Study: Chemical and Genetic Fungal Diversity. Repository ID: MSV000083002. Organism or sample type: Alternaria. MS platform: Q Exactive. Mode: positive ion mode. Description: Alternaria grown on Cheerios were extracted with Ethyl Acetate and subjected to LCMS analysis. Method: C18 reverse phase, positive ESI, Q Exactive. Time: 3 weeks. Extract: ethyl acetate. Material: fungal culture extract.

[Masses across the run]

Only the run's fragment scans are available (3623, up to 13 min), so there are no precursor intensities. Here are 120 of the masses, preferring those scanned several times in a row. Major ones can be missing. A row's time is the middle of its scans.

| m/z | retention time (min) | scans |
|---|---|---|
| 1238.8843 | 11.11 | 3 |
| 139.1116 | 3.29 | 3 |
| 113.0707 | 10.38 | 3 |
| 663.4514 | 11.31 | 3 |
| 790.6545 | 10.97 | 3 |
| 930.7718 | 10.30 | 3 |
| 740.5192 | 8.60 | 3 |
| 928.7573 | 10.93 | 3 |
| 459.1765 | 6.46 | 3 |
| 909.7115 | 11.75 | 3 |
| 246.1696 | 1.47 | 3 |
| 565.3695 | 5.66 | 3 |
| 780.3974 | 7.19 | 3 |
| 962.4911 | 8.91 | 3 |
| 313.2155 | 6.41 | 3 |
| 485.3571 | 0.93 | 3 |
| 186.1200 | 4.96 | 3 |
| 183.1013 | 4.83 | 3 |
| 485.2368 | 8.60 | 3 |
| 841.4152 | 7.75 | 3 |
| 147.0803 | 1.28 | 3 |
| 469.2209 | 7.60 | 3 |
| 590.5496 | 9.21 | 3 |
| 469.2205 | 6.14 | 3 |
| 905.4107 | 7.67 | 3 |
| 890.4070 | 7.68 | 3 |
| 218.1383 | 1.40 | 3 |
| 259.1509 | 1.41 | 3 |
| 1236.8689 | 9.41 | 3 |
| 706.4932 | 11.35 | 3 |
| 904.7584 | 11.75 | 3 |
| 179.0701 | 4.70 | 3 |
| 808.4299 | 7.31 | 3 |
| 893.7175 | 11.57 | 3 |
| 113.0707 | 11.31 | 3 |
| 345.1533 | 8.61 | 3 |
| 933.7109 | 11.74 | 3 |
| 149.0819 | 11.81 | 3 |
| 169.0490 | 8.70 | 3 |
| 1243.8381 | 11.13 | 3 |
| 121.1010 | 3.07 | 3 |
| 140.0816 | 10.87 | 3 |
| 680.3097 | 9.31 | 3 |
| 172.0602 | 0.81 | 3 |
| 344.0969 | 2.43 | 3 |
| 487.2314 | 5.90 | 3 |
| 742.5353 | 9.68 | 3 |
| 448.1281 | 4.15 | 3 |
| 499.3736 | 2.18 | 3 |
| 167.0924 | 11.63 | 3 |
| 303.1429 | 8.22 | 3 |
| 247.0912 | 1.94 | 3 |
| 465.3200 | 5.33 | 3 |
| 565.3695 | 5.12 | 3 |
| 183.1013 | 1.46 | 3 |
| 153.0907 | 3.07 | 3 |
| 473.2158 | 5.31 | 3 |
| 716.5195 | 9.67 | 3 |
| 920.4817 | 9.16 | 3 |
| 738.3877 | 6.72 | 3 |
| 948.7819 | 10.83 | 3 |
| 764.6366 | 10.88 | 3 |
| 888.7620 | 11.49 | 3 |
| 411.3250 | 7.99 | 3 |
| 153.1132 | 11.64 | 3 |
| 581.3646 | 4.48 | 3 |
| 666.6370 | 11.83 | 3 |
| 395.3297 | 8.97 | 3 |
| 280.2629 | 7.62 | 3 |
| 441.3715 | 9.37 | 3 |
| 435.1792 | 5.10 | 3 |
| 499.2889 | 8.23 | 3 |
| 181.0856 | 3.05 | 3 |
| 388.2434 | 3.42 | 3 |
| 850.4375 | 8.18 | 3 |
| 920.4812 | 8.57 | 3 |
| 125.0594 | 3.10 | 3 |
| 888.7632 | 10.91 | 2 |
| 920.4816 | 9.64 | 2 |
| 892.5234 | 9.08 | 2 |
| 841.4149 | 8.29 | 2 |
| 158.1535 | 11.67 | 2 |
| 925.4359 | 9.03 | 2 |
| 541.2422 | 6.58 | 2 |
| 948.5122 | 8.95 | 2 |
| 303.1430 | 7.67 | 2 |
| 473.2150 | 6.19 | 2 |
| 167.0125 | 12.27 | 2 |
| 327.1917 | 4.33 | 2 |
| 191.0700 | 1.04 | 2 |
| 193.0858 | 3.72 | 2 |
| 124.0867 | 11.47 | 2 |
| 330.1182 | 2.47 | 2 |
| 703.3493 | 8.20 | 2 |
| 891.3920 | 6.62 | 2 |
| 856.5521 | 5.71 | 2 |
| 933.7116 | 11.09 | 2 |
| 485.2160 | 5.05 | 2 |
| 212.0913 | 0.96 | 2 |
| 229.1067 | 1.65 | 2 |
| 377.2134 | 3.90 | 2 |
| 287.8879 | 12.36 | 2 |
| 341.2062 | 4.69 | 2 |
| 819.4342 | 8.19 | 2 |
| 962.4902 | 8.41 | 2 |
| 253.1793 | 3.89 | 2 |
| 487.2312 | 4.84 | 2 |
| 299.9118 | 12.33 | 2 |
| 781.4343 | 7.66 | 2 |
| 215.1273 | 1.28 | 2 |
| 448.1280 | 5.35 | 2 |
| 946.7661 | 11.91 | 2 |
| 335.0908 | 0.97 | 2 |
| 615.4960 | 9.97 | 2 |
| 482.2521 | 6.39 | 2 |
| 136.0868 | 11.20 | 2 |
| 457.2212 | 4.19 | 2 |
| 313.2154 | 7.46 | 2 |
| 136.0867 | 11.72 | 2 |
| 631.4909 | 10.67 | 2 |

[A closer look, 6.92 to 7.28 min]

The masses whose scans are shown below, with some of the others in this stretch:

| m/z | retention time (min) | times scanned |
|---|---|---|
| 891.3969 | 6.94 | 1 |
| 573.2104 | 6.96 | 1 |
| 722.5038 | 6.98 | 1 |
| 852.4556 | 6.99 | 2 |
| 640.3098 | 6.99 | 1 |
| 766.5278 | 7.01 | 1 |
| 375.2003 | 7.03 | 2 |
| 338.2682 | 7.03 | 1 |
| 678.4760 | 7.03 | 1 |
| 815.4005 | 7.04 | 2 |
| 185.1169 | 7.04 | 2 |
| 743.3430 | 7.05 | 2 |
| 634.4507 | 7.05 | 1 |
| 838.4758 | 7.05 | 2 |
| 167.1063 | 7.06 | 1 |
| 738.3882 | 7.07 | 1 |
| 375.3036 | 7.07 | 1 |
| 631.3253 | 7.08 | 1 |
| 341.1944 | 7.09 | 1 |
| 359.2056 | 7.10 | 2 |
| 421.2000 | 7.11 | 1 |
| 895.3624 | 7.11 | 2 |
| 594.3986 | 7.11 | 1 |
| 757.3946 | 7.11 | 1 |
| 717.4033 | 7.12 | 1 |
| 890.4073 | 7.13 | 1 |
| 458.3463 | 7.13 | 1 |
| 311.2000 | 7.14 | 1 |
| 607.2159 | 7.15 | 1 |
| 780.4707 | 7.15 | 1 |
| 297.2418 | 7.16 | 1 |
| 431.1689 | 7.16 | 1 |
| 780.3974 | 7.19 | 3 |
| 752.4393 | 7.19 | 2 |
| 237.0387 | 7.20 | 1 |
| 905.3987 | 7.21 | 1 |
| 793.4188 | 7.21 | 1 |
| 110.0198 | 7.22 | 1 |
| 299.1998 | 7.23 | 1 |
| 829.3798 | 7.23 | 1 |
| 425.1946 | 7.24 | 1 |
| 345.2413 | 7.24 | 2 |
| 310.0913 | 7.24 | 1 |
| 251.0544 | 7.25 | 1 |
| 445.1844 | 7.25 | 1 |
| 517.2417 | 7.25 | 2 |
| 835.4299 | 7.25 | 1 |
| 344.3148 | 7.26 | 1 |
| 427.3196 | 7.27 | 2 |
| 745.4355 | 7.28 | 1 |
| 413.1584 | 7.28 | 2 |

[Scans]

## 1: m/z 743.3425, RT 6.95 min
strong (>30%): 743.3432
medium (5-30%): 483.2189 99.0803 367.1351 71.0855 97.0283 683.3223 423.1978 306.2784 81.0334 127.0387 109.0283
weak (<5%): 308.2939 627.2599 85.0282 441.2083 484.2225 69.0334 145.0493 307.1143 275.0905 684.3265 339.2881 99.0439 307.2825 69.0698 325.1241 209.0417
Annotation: Likely formula C34H56O16 ([M+Na]+, ion C34H56NaO16+). Confidence 0.93. Likely class: Saccharolipids.
Peak formulas, by exact mass: 69.0334 C4H5O+; 69.0698 C5H9+; 71.0855 C5H11+; 81.0334 C5H5O+; 85.0282 C4H5O2+; 97.0283 C5H5O2+; 99.0439 C5H7O2+; 99.0803 C6H11O+; 109.0283 C6H5O2+; 127.0387 C6H7O3+; 145.0493 C6H9O4+; 209.0417 C8H10NaO5+; 275.0905 C15H15O5+; 307.1143 C14H20NaO6+; 325.1241 C14H22NaO7+; 339.2881 C21H39O3+; 367.1351 C16H24NaO8+; 423.1978 C20H32NaO8+; 441.2083 C20H34NaO9+; 483.2189 C22H36NaO10+; 627.2599 C28H44NaO14+ loss of C6H12O2; 683.3223 C32H52NaO14+ loss of C2H4O2; 743.3432 C34H56NaO16+ precursor

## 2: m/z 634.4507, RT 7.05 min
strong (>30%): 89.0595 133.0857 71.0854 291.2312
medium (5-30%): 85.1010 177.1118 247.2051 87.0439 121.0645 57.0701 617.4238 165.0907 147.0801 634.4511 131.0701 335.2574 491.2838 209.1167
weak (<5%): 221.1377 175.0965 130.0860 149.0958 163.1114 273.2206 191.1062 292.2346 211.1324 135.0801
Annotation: Nonoxynol-9, C33H60O10, [M+NH4]+, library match (level 2). SMILES CCCCCCCCCc1ccc(OCCOCCOCCOCCOCCOCCOCCOCCOCCO)cc1.
Peak formulas, by exact mass: 57.0701 C4H9+ (piece *CCCC); 71.0854 C5H11+ (piece *CCCCC); 85.1010 C6H13+ (piece *CCCCCC); 87.0439 C4H7O2+; 89.0595 C4H9O2+ (piece *CCOCCO); 121.0645 C8H9O+; 131.0701 C6H11O3+; 133.0857 C6H13O3+ (piece *CCOCCOCCO); 135.0801 C9H11O+; 147.0801 C10H11O+; 149.0958 C10H13O+; 163.1114 C11H15O+; 165.0907 C10H13O2+; 175.0965 C8H15O4+; 177.1118 C8H17O4+ (piece *CCOCCOCCOCCO); 191.1062 C12H15O2+; 209.1167 C12H17O3+; 211.1324 C12H19O3+; 221.1377 C10H21O5+ (piece *CCOCCOCCOCCOCCO); 247.2051 C17H27O+ (piece *CCOc1ccc(CCCCCCCCC)cc1); 273.2206 C19H29O+; 291.2312 C19H31O2+ (piece *CCOCCOc1ccc(CCCCCCCCC)cc1); 335.2574 C21H35O3+ (piece *CCOCCOCCOc1ccc(CCCCCCCCC)cc1); 491.2838 C24H43O10+ (piece *c1ccc(OCCOCCOCCOCCOCCOCCOCCOCCOCCO)cc1); 617.4238 C33H61O10+ loss of NH3; 634.4511 C33H64NO10+ precursor

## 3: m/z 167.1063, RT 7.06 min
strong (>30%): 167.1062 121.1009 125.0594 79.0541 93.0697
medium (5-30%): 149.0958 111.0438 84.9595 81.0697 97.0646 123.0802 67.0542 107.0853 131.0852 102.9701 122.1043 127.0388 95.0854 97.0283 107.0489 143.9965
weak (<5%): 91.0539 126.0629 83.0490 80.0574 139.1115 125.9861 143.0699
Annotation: Likely formula C10H14O2 ([M+H]+, ion C10H15O2+). Confidence 0.75.
Possible structures for C10H14O2 [M+H]+ (probability): Perillic acid, C=C(C)C1CC=C(C(=O)O)CC1 (0.20); myrtenic acid, CC1(C)C2CC=C(C(=O)O)C1C2 (0.06); not listed (0.74)
Peak formulas, by exact mass: 67.0542 C5H7+ loss of C5H8O2; 79.0541 C6H7+ loss of C4H8O2; 81.0697 C6H9+ loss of C4H6O2; 83.0490 C5H7O+ loss of C5H8O; 91.0539 C7H7+ loss of C3H8O2; 93.0697 C7H9+ loss of C3H6O2; 95.0854 C7H11+ loss of C3H4O2; 97.0283 C5H5O2+ loss of C5H10; 97.0646 C6H9O+ loss of C4H6O; 107.0489 C7H7O+ loss of C3H8O; 107.0853 C8H11+ loss of C2H4O2; 111.0438 C6H7O2+ loss of C4H8; 121.1009 C9H13+ loss of CH2O2; 123.0802 C8H11O+ loss of C2H4O; 125.0594 C7H9O2+ loss of C3H6; 131.0852 C10H11+ loss of 2 H2O; 149.0958 C10H13O+ loss of H2O; 167.1062 C10H15O2+ precursor

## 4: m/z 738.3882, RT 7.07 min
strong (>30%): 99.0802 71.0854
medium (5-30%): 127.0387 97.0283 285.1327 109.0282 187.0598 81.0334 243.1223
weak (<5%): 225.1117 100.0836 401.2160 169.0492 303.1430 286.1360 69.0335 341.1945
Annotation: Elutes with scan 1, and the two masses fit one molecule, C34H56O16, as [M+Na]+ there and [M+NH4]+ here. That would make the ion C34H60NO16+.
Peak formulas, by exact mass: 71.0854 C5H11+; 81.0334 C5H5O+; 97.0283 C5H5O2+; 99.0802 C6H11O+; 109.0282 C6H5O2+; 127.0387 C6H7O3+; 187.0598 C8H11O5+; 225.1117 C12H17O4+; 243.1223 C12H19O5+; 285.1327 C14H21O6+

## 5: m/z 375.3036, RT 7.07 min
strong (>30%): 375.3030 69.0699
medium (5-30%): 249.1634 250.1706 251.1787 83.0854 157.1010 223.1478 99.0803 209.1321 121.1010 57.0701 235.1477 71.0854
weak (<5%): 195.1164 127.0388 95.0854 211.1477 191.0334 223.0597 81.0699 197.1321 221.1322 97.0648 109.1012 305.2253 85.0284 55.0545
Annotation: The ion is C28H39+. Confidence 1.00.
Peak formulas, by exact mass: 55.0545 C4H7+; 57.0701 C4H9+; 69.0699 C5H9+; 71.0854 C5H11+; 81.0699 C6H9+; 83.0854 C6H11+; 95.0854 C7H11+; 109.1012 C8H13+; 121.1010 C9H13+; 157.1010 C12H13+; 195.1164 C15H15+ loss of C13H24; 197.1321 C15H17+ loss of C13H22; 209.1321 C16H17+ loss of C12H22; 211.1477 C16H19+ loss of C12H20; 221.1322 C17H17+ loss of C11H22; 223.1478 C17H19+ loss of C11H20; 235.1477 C18H19+ loss of C10H20; 249.1634 C19H21+ loss of C9H18; 250.1706 C19H22+•; 251.1787 C19H23+ loss of C9H16; 305.2253 C23H29+ loss of C5H10; 375.3030 C28H39+ precursor

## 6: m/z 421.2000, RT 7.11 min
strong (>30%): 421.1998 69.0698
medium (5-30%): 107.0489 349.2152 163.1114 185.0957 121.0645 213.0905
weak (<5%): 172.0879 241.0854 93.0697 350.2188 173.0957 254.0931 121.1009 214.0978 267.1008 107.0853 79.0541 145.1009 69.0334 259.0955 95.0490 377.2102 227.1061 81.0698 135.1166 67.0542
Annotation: Likely formula C26H28O5 ([M+H]+, ion C26H29O5+). Confidence 0.93.
Peak formulas, by exact mass: 67.0542 C5H7+; 69.0334 C4H5O+; 69.0698 C5H9+; 79.0541 C6H7+; 81.0698 C6H9+; 93.0697 C7H9+; 95.0490 C6H7O+; 107.0489 C7H7O+; 107.0853 C8H11+; 121.0645 C8H9O+; 121.1009 C9H13+; 135.1166 C10H15+; 145.1009 C11H13+; 163.1114 C11H15O+; 172.0879 C12H12O+•; 173.0957 C12H13O+; 185.0957 C13H13O+; 213.0905 C14H13O2+; 227.1061 C15H15O2+ loss of C11H14O3; 241.0854 C15H13O3+ loss of C11H16O2; 259.0955 C15H15O4+ loss of C11H14O; 267.1008 C17H15O3+ loss of C9H14O2; 349.2152 C24H29O2+ loss of C2O3; 377.2102 C25H29O3+ loss of CO2; 421.1998 C26H29O5+ precursor

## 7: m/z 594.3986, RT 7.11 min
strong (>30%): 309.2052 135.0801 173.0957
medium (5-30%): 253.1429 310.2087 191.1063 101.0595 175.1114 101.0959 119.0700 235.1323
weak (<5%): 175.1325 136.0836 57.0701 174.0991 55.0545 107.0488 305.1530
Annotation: Likely formula C33H52O8 ([M+NH4]+, ion C33H56NO8+). Confidence 0.99.
Possible structures for C33H52O8 [M+NH4]+ (probability): CCCCOCCOCC(O)COc1ccc(C(C)(C)c2ccc(OCC(O)COCCOCCCC)cc2)cc1 (in silico) (0.21); not listed (0.79)
Peak formulas, by exact mass: 101.0595 C5H9O2+; 101.0959 C6H13O+; 119.0700 C5H11O3+; 135.0801 C9H11O+; 173.0957 C12H13O+; 175.1114 C12H15O+; 175.1325 C9H19O3+; 191.1063 C12H15O2+; 235.1323 C14H19O3+; 253.1429 C14H21O4+; 309.2052 C18H29O4+

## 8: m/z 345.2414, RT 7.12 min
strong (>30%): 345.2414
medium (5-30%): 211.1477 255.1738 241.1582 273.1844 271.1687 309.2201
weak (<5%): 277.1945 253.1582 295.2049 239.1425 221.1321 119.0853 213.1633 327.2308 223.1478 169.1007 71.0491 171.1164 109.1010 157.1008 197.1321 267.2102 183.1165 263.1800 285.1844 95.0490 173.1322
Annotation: The ion is C22H33O3+. Confidence 1.00.
Peak formulas, by exact mass: 71.0491 C4H7O+; 95.0490 C6H7O+; 109.1010 C8H13+; 119.0853 C9H11+; 157.1008 C12H13+ loss of C10H20O3; 169.1007 C13H13+ loss of C9H20O3; 171.1164 C13H15+ loss of C9H18O3; 173.1322 C13H17+ loss of C9H16O3; 183.1165 C14H15+ loss of C8H18O3; 197.1321 C15H17+ loss of C7H16O3; 211.1477 C16H19+ loss of C6H14O3; 213.1633 C16H21+ loss of C6H12O3; 241.1582 C17H21O+ loss of C5H12O2; 255.1738 C18H23O+ loss of C4H10O2; 267.2102 C20H27+ loss of C2H6O3; 271.1687 C18H23O2+ loss of C4H10O; 273.1844 C18H25O2+ loss of C4H8O; 277.1945 C21H25+; 285.1844 C19H25O2+ loss of C3H8O; 295.2049 C21H27O+; 309.2201 C22H29O+ loss of 2 H2O; 327.2308 C22H31O2+ loss of H2O; 345.2414 C22H33O3+ precursor

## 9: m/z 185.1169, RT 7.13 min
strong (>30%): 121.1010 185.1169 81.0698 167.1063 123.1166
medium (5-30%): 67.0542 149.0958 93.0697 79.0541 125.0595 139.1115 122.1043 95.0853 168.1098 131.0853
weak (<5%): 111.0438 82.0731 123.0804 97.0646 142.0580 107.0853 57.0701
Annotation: Likely formula C10H16O3 ([M+H]+, ion C10H17O3+). Confidence 0.94.
Peak formulas, by exact mass: 67.0542 C5H7+ loss of C5H10O3; 79.0541 C6H7+ loss of C4H10O3; 81.0698 C6H9+ loss of C4H8O3; 93.0697 C7H9+ loss of C3H8O3; 95.0853 C7H11+ loss of C3H6O3; 111.0438 C6H7O2+ loss of C4H10O; 121.1010 C9H13+ loss of CH2O2 + H2O; 123.1166 C9H15+ loss of CH2O3; 125.0595 C7H9O2+ loss of C3H8O; 131.0853 C10H11+ loss of 3 H2O; 139.1115 C9H15O+ loss of CH2O2; 149.0958 C10H13O+ loss of 2 H2O; 167.1063 C10H15O2+ loss of H2O; 185.1169 C10H17O3+ precursor

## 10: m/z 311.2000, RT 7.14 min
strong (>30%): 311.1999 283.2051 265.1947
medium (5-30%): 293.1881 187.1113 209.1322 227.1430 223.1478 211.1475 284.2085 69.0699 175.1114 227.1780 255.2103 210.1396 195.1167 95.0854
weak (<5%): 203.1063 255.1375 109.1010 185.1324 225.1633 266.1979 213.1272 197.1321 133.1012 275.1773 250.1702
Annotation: The ion is C21H27O2+. Confidence 1.00.
Peak formulas, by exact mass: 69.0699 C5H9+; 95.0854 C7H11+; 109.1010 C8H13+; 133.1012 C10H13+ loss of C11H14O2; 175.1114 C12H15O+ loss of C9H12O; 185.1324 C14H17+ loss of C7H10O2; 187.1113 C13H15O+ loss of C8H12O; 195.1167 C15H15+ loss of C6H12O2; 197.1321 C15H17+ loss of C6H10O2; 203.1063 C13H15O2+ loss of C8H12; 209.1322 C16H17+ loss of C5H10O2; 210.1396 C16H18+•; 211.1475 C16H19+ loss of C5H8O2; 213.1272 C15H17O+ loss of C6H10O; 223.1478 C17H19+ loss of C4H8O2; 225.1633 C17H21+ loss of C4H6O2; 227.1430 C16H19O+ loss of C5H8O; 255.1375 C17H19O2+ loss of C4H8; 255.2103 C19H27+ loss of C2O2; 265.1947 C20H25+ loss of CH2O2; 283.2051 C20H27O+ loss of CO; 311.1999 C21H27O2+ precursor

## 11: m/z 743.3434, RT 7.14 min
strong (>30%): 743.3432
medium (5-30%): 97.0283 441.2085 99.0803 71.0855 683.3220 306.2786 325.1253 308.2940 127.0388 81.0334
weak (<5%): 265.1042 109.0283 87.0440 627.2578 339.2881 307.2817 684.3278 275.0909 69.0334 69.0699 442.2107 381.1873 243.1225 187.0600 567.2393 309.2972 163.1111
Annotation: Likely formula C34H56O16 ([M+Na]+, ion C34H56NaO16+). Confidence 0.95. Likely class: Saccharolipids.
Peak formulas, by exact mass: 69.0334 C4H5O+; 69.0699 C5H9+; 71.0855 C5H11+; 81.0334 C5H5O+; 87.0440 C4H7O2+; 97.0283 C5H5O2+; 99.0803 C6H11O+; 109.0283 C6H5O2+; 127.0388 C6H7O3+; 163.1111 C11H15O+; 187.0600 C8H11O5+; 243.1225 C12H19O5+; 265.1042 C12H18NaO5+; 275.0909 C15H15O5+; 325.1253 C14H22NaO7+; 339.2881 C21H39O3+; 381.1873 C18H30NaO7+; 441.2085 C20H34NaO9+; 567.2393 C26H40NaO12+ loss of C8H16O4; 683.3220 C32H52NaO14+ loss of C2H4O2; 743.3432 C34H56NaO16+ precursor

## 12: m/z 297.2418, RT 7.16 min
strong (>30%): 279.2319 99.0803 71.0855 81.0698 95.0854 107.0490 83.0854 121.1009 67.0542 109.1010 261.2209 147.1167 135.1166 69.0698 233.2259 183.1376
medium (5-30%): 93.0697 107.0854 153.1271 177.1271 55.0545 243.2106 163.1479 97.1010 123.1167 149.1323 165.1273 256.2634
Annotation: The ion is C18H33O3+. Confidence 1.00.
Peak formulas, by exact mass: 55.0545 C4H7+; 67.0542 C5H7+; 69.0698 C5H9+; 71.0855 C5H11+; 81.0698 C6H9+; 83.0854 C6H11+; 93.0697 C7H9+; 95.0854 C7H11+; 97.1010 C7H13+; 99.0803 C6H11O+ loss of C12H22O2; 107.0490 C7H7O+; 107.0854 C8H11+ loss of C10H22O3; 109.1010 C8H13+ loss of C10H20O3; 121.1009 C9H13+ loss of C9H20O3; 123.1167 C9H15+ loss of C9H18O3; 135.1166 C10H15+ loss of C8H18O3; 147.1167 C11H15+; 149.1323 C11H17+ loss of C7H16O3; 153.1271 C10H17O+ loss of C8H16O2; 163.1479 C12H19+ loss of C6H14O3; 165.1273 C11H17O+ loss of C7H16O2; 183.1376 C11H19O2+ loss of C7H14O; 233.2259 C17H29+ loss of CH2O2 + H2O; 243.2106 C18H27+ loss of 3 H2O; 261.2209 C18H29O+ loss of 2 H2O; 279.2319 C18H31O2+ loss of H2O

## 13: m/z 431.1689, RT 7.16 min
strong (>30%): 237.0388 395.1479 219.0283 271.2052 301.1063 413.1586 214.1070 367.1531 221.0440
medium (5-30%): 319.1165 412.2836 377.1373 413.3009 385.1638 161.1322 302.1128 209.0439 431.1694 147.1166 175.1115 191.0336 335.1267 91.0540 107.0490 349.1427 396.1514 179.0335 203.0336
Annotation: Tentative composition C23H27O8+. Confidence 0.85.
Peak formulas, by exact mass: 91.0540 C7H7+; 107.0490 C7H7O+; 147.1166 C11H15+; 161.1322 C12H17+; 175.1115 C12H15O+; 179.0335 C9H7O4+; 191.0336 C10H7O4+; 203.0336 C11H7O4+; 209.0439 C10H9O5+; 219.0283 C11H7O5+; 221.0440 C11H9O5+; 237.0388 C11H9O6+ loss of C12H18O2; 301.1063 C17H17O5+ loss of C6H10O3; 319.1165 C17H19O6+ loss of C6H8O2; 335.1267 C21H19O4+; 349.1427 C22H21O4+; 367.1531 C22H23O5+ loss of CH2O2 + H2O; 377.1373 C23H21O5+ loss of 3 H2O; 385.1638 C22H25O6+ loss of CH2O2; 395.1479 C23H23O6+ loss of 2 H2O; 413.1586 C23H25O7+ loss of H2O; 431.1694 C23H27O8+ precursor

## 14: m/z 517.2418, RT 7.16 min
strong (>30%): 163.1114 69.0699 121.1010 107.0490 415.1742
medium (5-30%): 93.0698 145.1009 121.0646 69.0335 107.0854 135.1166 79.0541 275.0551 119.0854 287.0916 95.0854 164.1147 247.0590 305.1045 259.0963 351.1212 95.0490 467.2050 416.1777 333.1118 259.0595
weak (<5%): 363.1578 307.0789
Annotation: Tentative composition C28H37O9+. Confidence 0.79.
Peak formulas, by exact mass: 69.0335 C4H5O+; 69.0699 C5H9+; 79.0541 C6H7+; 93.0698 C7H9+; 95.0490 C6H7O+; 95.0854 C7H11+; 107.0490 C7H7O+; 107.0854 C8H11+; 119.0854 C9H11+; 121.0646 C8H9O+; 121.1010 C9H13+; 135.1166 C10H15+; 145.1009 C11H13+; 163.1114 C11H15O+; 247.0590 C13H11O5+; 259.0595 C14H11O5+; 259.0963 C15H15O4+; 275.0551 C14H11O6+; 287.0916 C16H15O5+; 415.1742 C23H27O7+ loss of C5H10O2; 467.2050 C27H31O7+

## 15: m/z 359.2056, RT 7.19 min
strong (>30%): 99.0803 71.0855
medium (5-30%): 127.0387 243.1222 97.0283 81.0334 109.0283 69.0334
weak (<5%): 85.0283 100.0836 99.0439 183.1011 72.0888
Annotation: The ion is C18H31O7+. Confidence 0.99.
Peak formulas, by exact mass: 69.0334 C4H5O+; 71.0855 C5H11+; 81.0334 C5H5O+; 85.0283 C4H5O2+; 97.0283 C5H5O2+; 99.0803 C6H11O+; 109.0283 C6H5O2+; 127.0387 C6H7O3+; 243.1222 C12H19O5+ loss of C6H12O2

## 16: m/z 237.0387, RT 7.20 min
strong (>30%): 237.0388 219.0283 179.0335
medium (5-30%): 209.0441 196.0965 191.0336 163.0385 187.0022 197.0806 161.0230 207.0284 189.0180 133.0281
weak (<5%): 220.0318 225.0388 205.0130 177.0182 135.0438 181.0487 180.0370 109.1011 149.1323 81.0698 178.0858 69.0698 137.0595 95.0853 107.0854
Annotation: The ion is C11H9O6+. Confidence 1.00.
Peak formulas, by exact mass: 133.0281 C8H5O2+ loss of C3H4O4; 161.0230 C9H5O3+ loss of C2H4O3; 163.0385 C9H7O3+ loss of C2H2O3; 179.0335 C9H7O4+ loss of C2H2O2; 191.0336 C10H7O4+ loss of CH2O2; 207.0284 C10H7O5+ loss of CH2O; 209.0441 C10H9O5+ loss of CO; 219.0283 C11H7O5+ loss of H2O; 237.0388 C11H9O6+ precursor

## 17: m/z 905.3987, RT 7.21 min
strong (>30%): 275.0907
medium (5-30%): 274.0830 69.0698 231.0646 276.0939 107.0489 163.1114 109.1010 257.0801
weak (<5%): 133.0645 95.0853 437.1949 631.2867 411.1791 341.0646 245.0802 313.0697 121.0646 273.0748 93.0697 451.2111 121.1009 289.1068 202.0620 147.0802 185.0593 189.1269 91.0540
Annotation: Fragments with one fitting formula: 163.1114 C11H15O+, 109.1010 C8H13+, 107.0489 C7H7O+, 69.0698 C5H9+.

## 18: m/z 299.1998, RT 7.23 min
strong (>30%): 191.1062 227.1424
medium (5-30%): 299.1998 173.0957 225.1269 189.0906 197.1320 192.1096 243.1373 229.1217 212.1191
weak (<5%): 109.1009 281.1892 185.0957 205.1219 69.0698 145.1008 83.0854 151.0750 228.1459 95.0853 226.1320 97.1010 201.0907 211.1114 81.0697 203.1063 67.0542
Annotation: The ion is C20H27O2+. Confidence 0.99.
Peak formulas, by exact mass: 69.0698 C5H9+; 109.1009 C8H13+ loss of C12H14O2; 173.0957 C12H13O+ loss of C8H14O; 185.0957 C13H13O+ loss of C7H14O; 189.0906 C12H13O2+ loss of C8H14; 191.1062 C12H15O2+ loss of C8H12; 197.1320 C15H17+ loss of C5H10O2; 205.1219 C13H17O2+ loss of C7H10; 225.1269 C16H17O+ loss of C4H10O; 227.1424 C16H19O+ loss of C4H8O; 229.1217 C15H17O2+ loss of C5H10; 243.1373 C16H19O2+ loss of C4H8; 281.1892 C20H25O+ loss of H2O; 299.1998 C20H27O2+ precursor

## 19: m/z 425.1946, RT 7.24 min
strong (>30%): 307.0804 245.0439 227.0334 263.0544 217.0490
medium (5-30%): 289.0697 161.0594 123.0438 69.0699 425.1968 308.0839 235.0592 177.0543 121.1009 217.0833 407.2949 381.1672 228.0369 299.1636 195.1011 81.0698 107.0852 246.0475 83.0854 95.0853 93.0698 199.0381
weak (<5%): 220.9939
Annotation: Fragments with one fitting formula: 123.0438 C7H7O2+, 121.1009 C9H13+, 107.0852 C8H11+, 95.0853 C7H11+, 93.0698 C7H9+, 83.0854 C6H11+, 81.0698 C6H9+, 69.0699 C5H9+.

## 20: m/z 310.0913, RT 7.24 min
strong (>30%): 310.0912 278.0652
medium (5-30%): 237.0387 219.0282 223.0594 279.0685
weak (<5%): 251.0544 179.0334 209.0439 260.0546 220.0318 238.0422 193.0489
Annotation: Precursor ion composition C14H16NO7+; no structure assigned.
Peak formulas, by exact mass: 179.0334 C9H7O4+ loss of C5H9NO3; 209.0439 C10H9O5+ loss of C4H7NO2; 219.0282 C11H7O5+ loss of C3H9NO2; 223.0594 C11H11O5+ loss of C3H5NO2; 237.0387 C11H9O6+ loss of C3H7NO; 251.0544 C12H11O6+ loss of C2H5NO; 260.0546 C13H10NO5+; 278.0652 C13H12NO6+ loss of CH4O; 310.0912 C14H16NO7+ precursor

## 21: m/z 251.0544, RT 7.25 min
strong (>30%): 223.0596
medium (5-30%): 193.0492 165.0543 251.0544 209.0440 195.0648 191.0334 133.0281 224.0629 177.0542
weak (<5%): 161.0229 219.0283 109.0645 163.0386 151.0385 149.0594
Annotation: The ion is C12H11O6+. Confidence 1.00.
Peak formulas, by exact mass: 133.0281 C8H5O2+ loss of C4H6O4; 161.0229 C9H5O3+ loss of C3H6O3; 165.0543 C9H9O3+ loss of C3H2O3; 177.0542 C10H9O3+ loss of C2H2O3; 191.0334 C10H7O4+ loss of C2H4O2; 193.0492 C10H9O4+ loss of C2H2O2; 195.0648 C10H11O4+ loss of C2O2; 209.0440 C10H9O5+ loss of C2H2O; 223.0596 C11H11O5+ loss of CO; 251.0544 C12H11O6+ precursor

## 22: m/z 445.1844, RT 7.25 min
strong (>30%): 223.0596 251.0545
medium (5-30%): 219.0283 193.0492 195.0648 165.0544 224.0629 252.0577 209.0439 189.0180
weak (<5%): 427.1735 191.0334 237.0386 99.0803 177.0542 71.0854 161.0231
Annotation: The ion is C24H29O8+. Confidence 0.96.
Peak formulas, by exact mass: 165.0544 C9H9O3+; 191.0334 C10H7O4+; 193.0492 C10H9O4+; 195.0648 C10H11O4+; 209.0439 C10H9O5+; 219.0283 C11H7O5+; 223.0596 C11H11O5+; 251.0545 C12H11O6+ loss of C12H18O2; 427.1735 C24H27O7+ loss of H2O

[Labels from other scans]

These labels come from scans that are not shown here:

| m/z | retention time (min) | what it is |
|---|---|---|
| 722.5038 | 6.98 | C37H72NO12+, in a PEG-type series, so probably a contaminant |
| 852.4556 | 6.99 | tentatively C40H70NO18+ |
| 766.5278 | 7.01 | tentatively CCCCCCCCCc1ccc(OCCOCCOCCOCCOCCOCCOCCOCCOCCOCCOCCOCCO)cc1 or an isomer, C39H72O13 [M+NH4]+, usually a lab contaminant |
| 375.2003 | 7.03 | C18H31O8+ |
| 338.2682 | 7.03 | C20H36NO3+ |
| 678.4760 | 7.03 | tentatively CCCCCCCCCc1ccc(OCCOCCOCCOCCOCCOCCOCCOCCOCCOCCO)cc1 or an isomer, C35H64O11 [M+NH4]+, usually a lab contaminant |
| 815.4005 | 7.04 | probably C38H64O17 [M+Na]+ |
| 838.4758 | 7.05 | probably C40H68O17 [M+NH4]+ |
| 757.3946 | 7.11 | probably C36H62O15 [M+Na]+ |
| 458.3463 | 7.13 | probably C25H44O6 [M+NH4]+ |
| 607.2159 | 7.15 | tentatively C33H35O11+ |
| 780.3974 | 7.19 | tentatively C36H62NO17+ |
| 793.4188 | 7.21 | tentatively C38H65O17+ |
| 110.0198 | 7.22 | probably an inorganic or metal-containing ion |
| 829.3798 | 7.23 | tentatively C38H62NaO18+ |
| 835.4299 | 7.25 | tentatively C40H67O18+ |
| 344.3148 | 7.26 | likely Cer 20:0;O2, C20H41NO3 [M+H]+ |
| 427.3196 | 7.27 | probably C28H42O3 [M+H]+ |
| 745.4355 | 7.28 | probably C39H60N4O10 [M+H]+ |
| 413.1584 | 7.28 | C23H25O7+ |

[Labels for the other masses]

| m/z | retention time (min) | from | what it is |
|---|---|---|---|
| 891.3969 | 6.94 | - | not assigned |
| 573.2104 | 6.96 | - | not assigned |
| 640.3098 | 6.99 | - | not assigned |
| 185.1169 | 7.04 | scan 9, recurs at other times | probably C10H16O3 [M+H]+ (perhaps background, or a peak's tail) |
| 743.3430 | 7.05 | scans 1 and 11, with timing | probably [M+Na]+ of the molecule that gives 738.3882 (C34H56O16) |
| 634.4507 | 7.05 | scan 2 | putatively Nonoxynol-9, C33H60O10 [M+NH4]+, usually a lab contaminant |
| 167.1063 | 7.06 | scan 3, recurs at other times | probably C10H14O2 [M+H]+ (perhaps background, or a peak's tail) |
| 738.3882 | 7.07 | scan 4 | probably C34H56O16 [M+NH4]+ |
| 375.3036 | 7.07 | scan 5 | C28H39+ |
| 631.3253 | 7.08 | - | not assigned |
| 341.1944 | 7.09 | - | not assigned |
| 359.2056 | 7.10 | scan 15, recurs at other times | C18H31O7+ (perhaps background, or a peak's tail) |
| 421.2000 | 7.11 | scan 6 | probably C26H28O5 [M+H]+ |
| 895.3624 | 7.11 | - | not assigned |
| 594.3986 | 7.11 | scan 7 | probably C33H52O8 [M+NH4]+ |
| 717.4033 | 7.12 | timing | probably [M+H-H2O]+ of the molecule that gives 757.3946 (C36H62O15) |
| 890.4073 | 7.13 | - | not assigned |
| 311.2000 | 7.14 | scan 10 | C21H27O2+ |
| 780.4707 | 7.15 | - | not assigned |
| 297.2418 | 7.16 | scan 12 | C18H33O3+ |
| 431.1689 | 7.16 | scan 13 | tentatively C23H27O8+ |
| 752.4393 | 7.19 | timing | probably [M+NH4]+ of the molecule that gives 757.3946 (C36H62O15) |
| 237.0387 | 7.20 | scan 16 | C11H9O6+ |
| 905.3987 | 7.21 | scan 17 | not assigned |
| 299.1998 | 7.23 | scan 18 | C20H27O2+ |
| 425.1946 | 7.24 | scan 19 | not assigned |
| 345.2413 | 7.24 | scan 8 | C22H33O3+ |
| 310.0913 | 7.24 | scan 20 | C14H16NO7+ |
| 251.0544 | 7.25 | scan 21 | C12H11O6+ |
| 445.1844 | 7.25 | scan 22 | C24H29O8+ |
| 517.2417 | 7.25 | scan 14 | tentatively C28H37O9+ |

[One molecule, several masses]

- At 7.07 min, 2 masses probably come from one molecule, C34H56O16: 738.3882 [M+NH4]+ and 743.3430 [M+Na]+.
- At 7.11 min, 3 masses probably come from one molecule, C36H62O15: 757.3946 [M+Na]+, 752.4393 [M+NH4]+ and 717.4033 [M+H-H2O]+.